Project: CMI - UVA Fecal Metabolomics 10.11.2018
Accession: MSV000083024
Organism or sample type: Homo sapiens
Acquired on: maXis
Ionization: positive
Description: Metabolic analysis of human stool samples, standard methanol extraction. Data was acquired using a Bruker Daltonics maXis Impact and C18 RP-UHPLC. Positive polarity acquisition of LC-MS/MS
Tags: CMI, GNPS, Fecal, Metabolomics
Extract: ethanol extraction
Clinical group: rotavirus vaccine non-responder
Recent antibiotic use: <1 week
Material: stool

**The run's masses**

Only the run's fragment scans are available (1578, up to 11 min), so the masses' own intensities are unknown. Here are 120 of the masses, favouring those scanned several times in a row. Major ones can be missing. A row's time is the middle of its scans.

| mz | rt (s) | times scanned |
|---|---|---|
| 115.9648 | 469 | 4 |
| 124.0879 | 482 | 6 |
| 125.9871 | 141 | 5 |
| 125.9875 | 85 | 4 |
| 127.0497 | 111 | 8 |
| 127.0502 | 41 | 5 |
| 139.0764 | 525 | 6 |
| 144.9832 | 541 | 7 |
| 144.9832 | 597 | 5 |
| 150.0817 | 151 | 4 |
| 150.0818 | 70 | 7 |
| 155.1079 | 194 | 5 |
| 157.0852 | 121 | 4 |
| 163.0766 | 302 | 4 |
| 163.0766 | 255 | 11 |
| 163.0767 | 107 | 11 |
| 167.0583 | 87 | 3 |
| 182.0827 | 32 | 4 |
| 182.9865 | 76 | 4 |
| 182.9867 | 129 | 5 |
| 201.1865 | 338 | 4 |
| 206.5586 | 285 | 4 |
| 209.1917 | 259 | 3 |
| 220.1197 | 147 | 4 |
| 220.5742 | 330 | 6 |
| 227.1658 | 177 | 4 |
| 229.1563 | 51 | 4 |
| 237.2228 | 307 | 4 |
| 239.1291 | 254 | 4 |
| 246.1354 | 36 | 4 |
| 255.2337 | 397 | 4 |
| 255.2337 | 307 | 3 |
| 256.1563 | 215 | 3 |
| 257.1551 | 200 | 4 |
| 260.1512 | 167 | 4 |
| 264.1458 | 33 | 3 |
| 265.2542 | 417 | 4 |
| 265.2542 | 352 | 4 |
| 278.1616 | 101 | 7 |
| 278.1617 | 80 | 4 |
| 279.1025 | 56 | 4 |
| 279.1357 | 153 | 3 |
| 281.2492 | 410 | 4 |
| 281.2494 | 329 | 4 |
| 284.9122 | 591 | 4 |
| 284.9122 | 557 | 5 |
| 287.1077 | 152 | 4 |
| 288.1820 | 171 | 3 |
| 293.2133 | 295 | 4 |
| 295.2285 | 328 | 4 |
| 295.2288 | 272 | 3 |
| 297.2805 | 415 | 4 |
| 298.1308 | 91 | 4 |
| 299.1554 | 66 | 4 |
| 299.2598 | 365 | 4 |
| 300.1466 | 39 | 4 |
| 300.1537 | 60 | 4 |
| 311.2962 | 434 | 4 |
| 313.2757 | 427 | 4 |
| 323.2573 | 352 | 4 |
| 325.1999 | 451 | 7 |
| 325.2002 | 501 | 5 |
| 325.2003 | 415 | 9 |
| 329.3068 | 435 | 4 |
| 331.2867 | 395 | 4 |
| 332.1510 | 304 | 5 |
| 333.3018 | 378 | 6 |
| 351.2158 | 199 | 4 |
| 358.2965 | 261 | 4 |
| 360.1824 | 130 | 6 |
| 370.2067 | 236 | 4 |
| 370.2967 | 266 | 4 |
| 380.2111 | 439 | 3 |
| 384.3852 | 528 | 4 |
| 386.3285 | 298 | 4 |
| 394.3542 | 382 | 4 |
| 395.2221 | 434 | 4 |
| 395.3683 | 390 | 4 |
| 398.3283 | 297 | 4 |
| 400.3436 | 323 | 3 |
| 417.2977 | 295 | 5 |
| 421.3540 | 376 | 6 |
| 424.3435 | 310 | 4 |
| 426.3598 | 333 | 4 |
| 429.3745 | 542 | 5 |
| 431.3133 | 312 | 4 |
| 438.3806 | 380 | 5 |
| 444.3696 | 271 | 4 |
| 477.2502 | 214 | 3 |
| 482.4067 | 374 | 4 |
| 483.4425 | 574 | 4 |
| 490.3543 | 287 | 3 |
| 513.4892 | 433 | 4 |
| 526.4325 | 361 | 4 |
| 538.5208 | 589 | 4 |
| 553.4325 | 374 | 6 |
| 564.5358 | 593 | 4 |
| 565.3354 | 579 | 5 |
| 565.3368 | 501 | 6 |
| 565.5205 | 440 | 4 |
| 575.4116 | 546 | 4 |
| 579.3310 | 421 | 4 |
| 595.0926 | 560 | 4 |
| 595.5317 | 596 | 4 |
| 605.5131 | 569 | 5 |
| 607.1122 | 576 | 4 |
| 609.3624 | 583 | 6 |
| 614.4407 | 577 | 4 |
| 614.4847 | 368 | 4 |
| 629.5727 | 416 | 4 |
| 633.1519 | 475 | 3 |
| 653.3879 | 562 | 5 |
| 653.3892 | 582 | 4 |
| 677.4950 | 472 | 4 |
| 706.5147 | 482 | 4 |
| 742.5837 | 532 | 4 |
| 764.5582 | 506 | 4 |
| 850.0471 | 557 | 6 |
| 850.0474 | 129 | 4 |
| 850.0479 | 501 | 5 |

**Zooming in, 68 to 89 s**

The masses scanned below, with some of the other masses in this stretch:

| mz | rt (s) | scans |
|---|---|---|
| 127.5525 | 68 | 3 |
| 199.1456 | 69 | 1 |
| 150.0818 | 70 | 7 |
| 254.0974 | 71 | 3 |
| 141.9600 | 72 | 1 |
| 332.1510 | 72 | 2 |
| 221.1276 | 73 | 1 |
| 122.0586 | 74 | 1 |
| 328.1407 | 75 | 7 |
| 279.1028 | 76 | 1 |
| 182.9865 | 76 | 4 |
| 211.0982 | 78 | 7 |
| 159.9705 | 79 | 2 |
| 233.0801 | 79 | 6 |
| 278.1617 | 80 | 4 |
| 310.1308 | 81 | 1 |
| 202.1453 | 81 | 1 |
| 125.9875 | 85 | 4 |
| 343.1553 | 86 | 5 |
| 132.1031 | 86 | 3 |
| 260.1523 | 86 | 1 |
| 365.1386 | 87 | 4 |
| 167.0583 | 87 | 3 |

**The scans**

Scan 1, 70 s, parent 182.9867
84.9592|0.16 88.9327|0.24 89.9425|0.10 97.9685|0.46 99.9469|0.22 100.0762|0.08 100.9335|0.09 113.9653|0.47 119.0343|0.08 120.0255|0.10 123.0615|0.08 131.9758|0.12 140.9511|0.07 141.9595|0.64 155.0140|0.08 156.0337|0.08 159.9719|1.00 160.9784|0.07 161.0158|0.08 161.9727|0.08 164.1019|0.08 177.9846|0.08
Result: Reads as inorganic or metal-containing ion. A better scan would help confirm this. Confidence 0.76.

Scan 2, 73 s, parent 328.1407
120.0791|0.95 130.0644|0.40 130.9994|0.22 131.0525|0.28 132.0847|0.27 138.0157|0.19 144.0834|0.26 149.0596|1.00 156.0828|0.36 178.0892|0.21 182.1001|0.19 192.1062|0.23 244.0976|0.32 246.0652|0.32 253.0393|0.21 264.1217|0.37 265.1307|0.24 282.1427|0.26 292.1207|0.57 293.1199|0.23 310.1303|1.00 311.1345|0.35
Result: C15H22NO7+; most likely C15H21NO7 as [M+H]+. No structure assigned.

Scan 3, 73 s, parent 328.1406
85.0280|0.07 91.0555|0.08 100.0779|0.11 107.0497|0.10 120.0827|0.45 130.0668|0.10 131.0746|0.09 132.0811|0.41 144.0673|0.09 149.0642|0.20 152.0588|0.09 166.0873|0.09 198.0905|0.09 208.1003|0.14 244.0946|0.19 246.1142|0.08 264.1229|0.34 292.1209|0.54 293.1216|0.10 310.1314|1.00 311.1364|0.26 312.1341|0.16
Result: C15H22NO7+; most likely C15H21NO7 as [M+H]+. No structure assigned. Confidence 0.99.
Chance of each structure for C15H21NO7 [M+H]+: O=CC(NC(Cc1ccccc1)C(=O)O)C(O)C(O)C(O)CO (25%) | other (75%)
Assigned peaks: 85.0280 C4H5O2+ | 91.0555 C7H7+ | 107.0497 C7H7O+ | 130.0668 C9H8N+ (loss of C6H14O7) | 132.0811 C9H10N+ (loss of C6H12O7) | 144.0673 C6H10NO3+ (loss of C9H12O4) | 166.0873 C9H12NO2+ (loss of C6H10O5) | 244.0946 C11H16O6+• | 246.1142 C14H16NO3+ | 292.1209 C15H18NO5+ (loss of 2 H2O) | 310.1314 C15H20NO6+ (loss of H2O)

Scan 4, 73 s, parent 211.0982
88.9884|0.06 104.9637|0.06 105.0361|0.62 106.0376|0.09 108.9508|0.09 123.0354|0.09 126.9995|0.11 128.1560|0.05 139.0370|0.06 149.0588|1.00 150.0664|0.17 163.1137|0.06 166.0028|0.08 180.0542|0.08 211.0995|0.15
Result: Composition C11H15O4+; not identified further. A better scan would help confirm this.

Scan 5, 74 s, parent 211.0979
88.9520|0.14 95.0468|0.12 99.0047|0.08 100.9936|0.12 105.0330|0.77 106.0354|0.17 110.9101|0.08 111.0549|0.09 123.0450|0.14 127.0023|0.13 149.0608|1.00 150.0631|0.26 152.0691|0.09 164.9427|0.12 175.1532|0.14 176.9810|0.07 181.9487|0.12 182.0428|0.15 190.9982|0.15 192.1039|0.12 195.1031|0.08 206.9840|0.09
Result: C11H15O4+; most likely C11H14O4 as [M+H]+. No structure assigned.

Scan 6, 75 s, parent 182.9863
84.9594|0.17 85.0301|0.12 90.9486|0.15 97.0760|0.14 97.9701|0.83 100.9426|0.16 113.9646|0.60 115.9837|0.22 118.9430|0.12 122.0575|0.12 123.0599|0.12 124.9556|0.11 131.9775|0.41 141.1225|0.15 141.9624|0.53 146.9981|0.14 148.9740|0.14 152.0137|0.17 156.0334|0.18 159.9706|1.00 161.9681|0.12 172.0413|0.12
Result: Reads as inorganic or metal-containing ion. A better scan would help confirm this. Confidence 0.78.

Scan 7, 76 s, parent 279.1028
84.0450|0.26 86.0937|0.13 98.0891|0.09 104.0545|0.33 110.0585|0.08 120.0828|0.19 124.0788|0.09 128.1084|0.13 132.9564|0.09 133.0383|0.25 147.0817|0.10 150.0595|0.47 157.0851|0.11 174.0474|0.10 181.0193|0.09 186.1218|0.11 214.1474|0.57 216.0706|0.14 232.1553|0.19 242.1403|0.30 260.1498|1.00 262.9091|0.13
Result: Composition C10H19N2O5S+; not identified further. A better scan would help confirm this.

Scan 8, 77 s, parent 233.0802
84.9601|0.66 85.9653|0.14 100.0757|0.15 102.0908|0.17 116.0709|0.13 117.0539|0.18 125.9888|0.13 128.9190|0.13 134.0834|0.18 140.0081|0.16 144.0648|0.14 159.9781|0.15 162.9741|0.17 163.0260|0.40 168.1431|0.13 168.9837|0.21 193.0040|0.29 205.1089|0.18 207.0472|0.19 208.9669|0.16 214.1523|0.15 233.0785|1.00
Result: Tentative composition C11H14NaO4+. This ion alone may not settle the call. Some main peaks are unassigned, so the spectrum may be mixed.

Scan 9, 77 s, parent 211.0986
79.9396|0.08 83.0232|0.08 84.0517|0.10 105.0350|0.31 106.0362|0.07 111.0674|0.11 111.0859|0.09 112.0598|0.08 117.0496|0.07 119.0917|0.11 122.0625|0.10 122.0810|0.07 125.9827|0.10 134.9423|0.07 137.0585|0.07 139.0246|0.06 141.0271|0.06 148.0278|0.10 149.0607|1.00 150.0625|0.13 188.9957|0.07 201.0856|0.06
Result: Tentative composition C11H15O4+. Confidence 0.58.
Chance of each structure for C11H14O4 [M+H]+: 2-(2-Hydroxyethoxy)ethyl benzoate, O=C(OCCOCCO)c1ccccc1 (43%) | other (57%)
Assigned peaks: 105.0350 C7H5O+ (loss of C4H10O3) | 149.0607 C9H9O2+ (loss of C2H6O2)

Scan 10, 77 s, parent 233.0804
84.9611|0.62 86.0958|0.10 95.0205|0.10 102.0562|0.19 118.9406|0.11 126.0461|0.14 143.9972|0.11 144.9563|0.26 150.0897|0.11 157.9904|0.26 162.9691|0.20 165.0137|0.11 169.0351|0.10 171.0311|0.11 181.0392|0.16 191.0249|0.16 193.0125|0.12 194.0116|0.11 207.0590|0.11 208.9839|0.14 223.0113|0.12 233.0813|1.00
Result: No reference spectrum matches. Formula: undetermined. Fragments with one fitting formula: 102.0562 C4H8NO2+.

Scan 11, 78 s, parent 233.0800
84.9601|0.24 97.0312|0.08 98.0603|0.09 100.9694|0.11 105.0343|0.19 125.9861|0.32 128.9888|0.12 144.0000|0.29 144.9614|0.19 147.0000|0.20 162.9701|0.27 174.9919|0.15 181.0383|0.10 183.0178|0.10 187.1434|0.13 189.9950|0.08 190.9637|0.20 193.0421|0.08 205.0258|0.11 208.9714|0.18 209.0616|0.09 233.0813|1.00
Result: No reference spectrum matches. Formula: undetermined.

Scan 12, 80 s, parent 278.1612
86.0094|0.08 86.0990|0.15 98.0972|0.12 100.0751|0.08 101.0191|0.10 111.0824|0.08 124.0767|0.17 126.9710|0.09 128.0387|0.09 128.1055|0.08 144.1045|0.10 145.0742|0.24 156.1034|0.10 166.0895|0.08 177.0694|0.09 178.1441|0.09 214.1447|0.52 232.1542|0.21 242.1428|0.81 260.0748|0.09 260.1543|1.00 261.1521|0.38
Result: Composition C12H24NO6+; not identified further. A better scan would help confirm this.

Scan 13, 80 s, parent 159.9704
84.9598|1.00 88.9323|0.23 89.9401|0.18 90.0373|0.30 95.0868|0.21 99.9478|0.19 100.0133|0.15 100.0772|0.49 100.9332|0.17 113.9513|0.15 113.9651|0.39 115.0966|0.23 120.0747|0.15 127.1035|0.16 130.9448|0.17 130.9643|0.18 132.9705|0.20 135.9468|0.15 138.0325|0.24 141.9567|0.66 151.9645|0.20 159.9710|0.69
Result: Tentative composition C4H2NO4S+. A better scan would help confirm this. Some main peaks are unassigned, so the spectrum may be mixed.

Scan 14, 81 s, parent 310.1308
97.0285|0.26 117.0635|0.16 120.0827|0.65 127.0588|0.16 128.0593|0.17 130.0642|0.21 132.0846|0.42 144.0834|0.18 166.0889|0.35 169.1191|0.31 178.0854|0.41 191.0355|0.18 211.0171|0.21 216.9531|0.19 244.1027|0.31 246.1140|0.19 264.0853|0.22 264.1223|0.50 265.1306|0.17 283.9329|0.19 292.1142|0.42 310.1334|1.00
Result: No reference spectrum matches. Formula: undetermined. Neutral losses: CH2O2 + H2O to 246.1140. Fragments with one fitting formula: 120.0827 C8H10N+. Often a marker: 120.0827 (phenylalanine immonium); isomers are possible.

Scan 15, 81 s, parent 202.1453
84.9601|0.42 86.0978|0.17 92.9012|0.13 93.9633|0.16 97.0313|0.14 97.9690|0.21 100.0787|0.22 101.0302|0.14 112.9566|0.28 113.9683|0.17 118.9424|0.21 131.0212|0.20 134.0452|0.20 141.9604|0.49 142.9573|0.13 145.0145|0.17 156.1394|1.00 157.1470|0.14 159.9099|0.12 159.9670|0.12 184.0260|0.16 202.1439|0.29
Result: Tentative composition C10H20NO3+. Some main peaks are unassigned, so the spectrum may be mixed.

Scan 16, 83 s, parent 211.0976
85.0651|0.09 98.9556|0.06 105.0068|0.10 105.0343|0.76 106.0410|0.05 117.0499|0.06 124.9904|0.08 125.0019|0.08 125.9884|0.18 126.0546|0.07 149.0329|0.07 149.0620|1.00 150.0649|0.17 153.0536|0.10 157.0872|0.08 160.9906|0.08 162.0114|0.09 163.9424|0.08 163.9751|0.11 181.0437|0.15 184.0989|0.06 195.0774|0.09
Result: C11H15O4+; most likely C11H14O4 as [M+H]+. No structure assigned. Some main peaks are unassigned, so the spectrum may be mixed.

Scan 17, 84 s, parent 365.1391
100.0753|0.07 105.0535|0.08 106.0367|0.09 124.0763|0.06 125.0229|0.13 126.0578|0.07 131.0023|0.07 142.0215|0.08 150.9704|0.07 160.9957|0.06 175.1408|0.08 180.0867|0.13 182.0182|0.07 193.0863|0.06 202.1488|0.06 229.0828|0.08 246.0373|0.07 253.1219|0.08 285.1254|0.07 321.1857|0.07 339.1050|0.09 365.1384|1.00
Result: Tentative composition C20H22NaO5+. This ion alone may not settle the call.

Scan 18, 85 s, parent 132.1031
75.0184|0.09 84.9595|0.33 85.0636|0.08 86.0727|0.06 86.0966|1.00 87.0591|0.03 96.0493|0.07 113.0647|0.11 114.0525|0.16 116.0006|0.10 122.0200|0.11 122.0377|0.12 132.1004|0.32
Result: C6H14NO2+; most likely C6H13NO2 as [M+H]+. No structure assigned. Confidence 0.92. Likely class: Carboxylic acids and derivatives. A better scan would help confirm this.
Chance of each structure for C6H13NO2 [M+H]+: Leucine, CC(C)CC(N)C(=O)O (44%) | Isoleucine, CCC(C)C(N)C(=O)O (6%) | other (50%)
Assigned peaks: 86.0966 C5H12N+ (loss of CH2O2)

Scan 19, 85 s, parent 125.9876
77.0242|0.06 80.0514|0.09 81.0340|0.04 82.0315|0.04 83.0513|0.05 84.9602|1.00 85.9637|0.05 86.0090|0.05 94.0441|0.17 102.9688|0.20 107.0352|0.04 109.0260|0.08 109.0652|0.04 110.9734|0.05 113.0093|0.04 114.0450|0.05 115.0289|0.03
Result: Reads as inorganic or metal-containing ion. Confidence 0.80.

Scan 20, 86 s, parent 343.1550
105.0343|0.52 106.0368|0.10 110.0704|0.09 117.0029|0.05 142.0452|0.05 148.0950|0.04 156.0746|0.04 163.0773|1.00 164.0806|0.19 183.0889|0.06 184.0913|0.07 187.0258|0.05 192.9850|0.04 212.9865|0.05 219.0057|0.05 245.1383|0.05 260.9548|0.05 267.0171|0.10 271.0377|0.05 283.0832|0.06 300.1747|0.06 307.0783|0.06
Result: Likely Di(propylene glycol) dibenzoate, CC(COCC(C)OC(=O)c1ccccc1)OC(=O)c1ccccc1 or a close isomer (C20H22O5, [M+H]+). Confidence 0.74.
Chance of each structure for C20H22O5 [M+H]+: Di(propylene glycol) dibenzoate, CC(COCC(C)OC(=O)c1ccccc1)OC(=O)c1ccccc1 (45%) | 2-(2-benzoyloxypropoxy)propyl benzoate, CC(COC(=O)c1ccccc1)OCC(C)OC(=O)c1ccccc1 (20%) | 3-(3-benzoyloxypropoxy)propyl benzoate, O=C(OCCCOCCCOC(=O)c1ccccc1)c1ccccc1 (8%) | other (27%)
Assigned peaks: 105.0343 C7H5O+ | 163.0773 C10H11O2+ (loss of C10H12O3)

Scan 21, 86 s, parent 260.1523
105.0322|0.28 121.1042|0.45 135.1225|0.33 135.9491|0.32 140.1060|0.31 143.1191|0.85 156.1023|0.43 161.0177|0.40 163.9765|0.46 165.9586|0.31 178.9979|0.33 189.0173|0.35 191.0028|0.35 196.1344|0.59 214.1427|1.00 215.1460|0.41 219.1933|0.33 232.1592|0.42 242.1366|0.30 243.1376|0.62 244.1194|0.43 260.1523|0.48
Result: Tentative composition C12H22NO5+. A better scan would help confirm this. Some main peaks are unassigned, so the spectrum may be mixed.

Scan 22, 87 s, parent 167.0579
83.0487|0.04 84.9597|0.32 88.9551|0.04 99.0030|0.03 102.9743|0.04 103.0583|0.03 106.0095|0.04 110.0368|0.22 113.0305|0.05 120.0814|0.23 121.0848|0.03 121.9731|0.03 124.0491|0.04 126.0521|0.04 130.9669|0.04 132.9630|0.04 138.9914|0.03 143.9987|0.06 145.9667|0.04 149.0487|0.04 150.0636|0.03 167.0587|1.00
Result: Tentative composition C6H7N4O2+. A better scan would help confirm this.

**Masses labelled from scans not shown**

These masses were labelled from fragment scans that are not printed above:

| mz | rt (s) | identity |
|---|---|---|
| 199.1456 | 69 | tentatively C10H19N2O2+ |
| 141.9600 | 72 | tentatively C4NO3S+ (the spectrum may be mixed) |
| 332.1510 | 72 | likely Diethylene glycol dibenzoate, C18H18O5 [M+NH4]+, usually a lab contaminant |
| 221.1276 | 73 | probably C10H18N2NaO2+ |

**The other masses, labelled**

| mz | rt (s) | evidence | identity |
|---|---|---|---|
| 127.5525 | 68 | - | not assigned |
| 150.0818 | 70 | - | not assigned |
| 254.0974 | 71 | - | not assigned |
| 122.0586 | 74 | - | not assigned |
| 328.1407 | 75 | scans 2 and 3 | probably C15H21NO7 [M+H]+ |
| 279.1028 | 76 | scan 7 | probably C10H19N2O5S+ |
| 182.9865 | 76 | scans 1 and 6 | probably an inorganic or metal-containing ion |
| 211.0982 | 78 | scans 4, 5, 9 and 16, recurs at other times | probably C11H14O4 [M+H]+ (perhaps background, or a peak's tail) |
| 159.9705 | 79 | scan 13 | tentatively C4H2NO4S+ (the spectrum may be mixed) |
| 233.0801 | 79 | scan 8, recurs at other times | tentatively C11H14NaO4+ (the spectrum may be mixed) (perhaps background, or a peak's tail) |
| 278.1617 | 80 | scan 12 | probably C12H24NO6+ |
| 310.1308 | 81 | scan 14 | not assigned |
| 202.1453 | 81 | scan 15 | tentatively C10H20NO3+ (the spectrum may be mixed) |
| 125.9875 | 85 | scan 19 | probably an inorganic or metal-containing ion |
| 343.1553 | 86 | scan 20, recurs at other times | likely Di(propylene glycol) dibenzoate or an isomer, C20H22O5 [M+H]+, usually a lab contaminant (perhaps background, or a peak's tail) |
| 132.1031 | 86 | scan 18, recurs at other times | probably C6H13NO2 [M+H]+ (perhaps background, or a peak's tail) |
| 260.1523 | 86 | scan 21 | tentatively C12H22NO5+ (the spectrum may be mixed) |
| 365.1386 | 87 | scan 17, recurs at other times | tentatively C20H22NaO5+ (perhaps background, or a peak's tail) |
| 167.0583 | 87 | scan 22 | tentatively C6H7N4O2+ |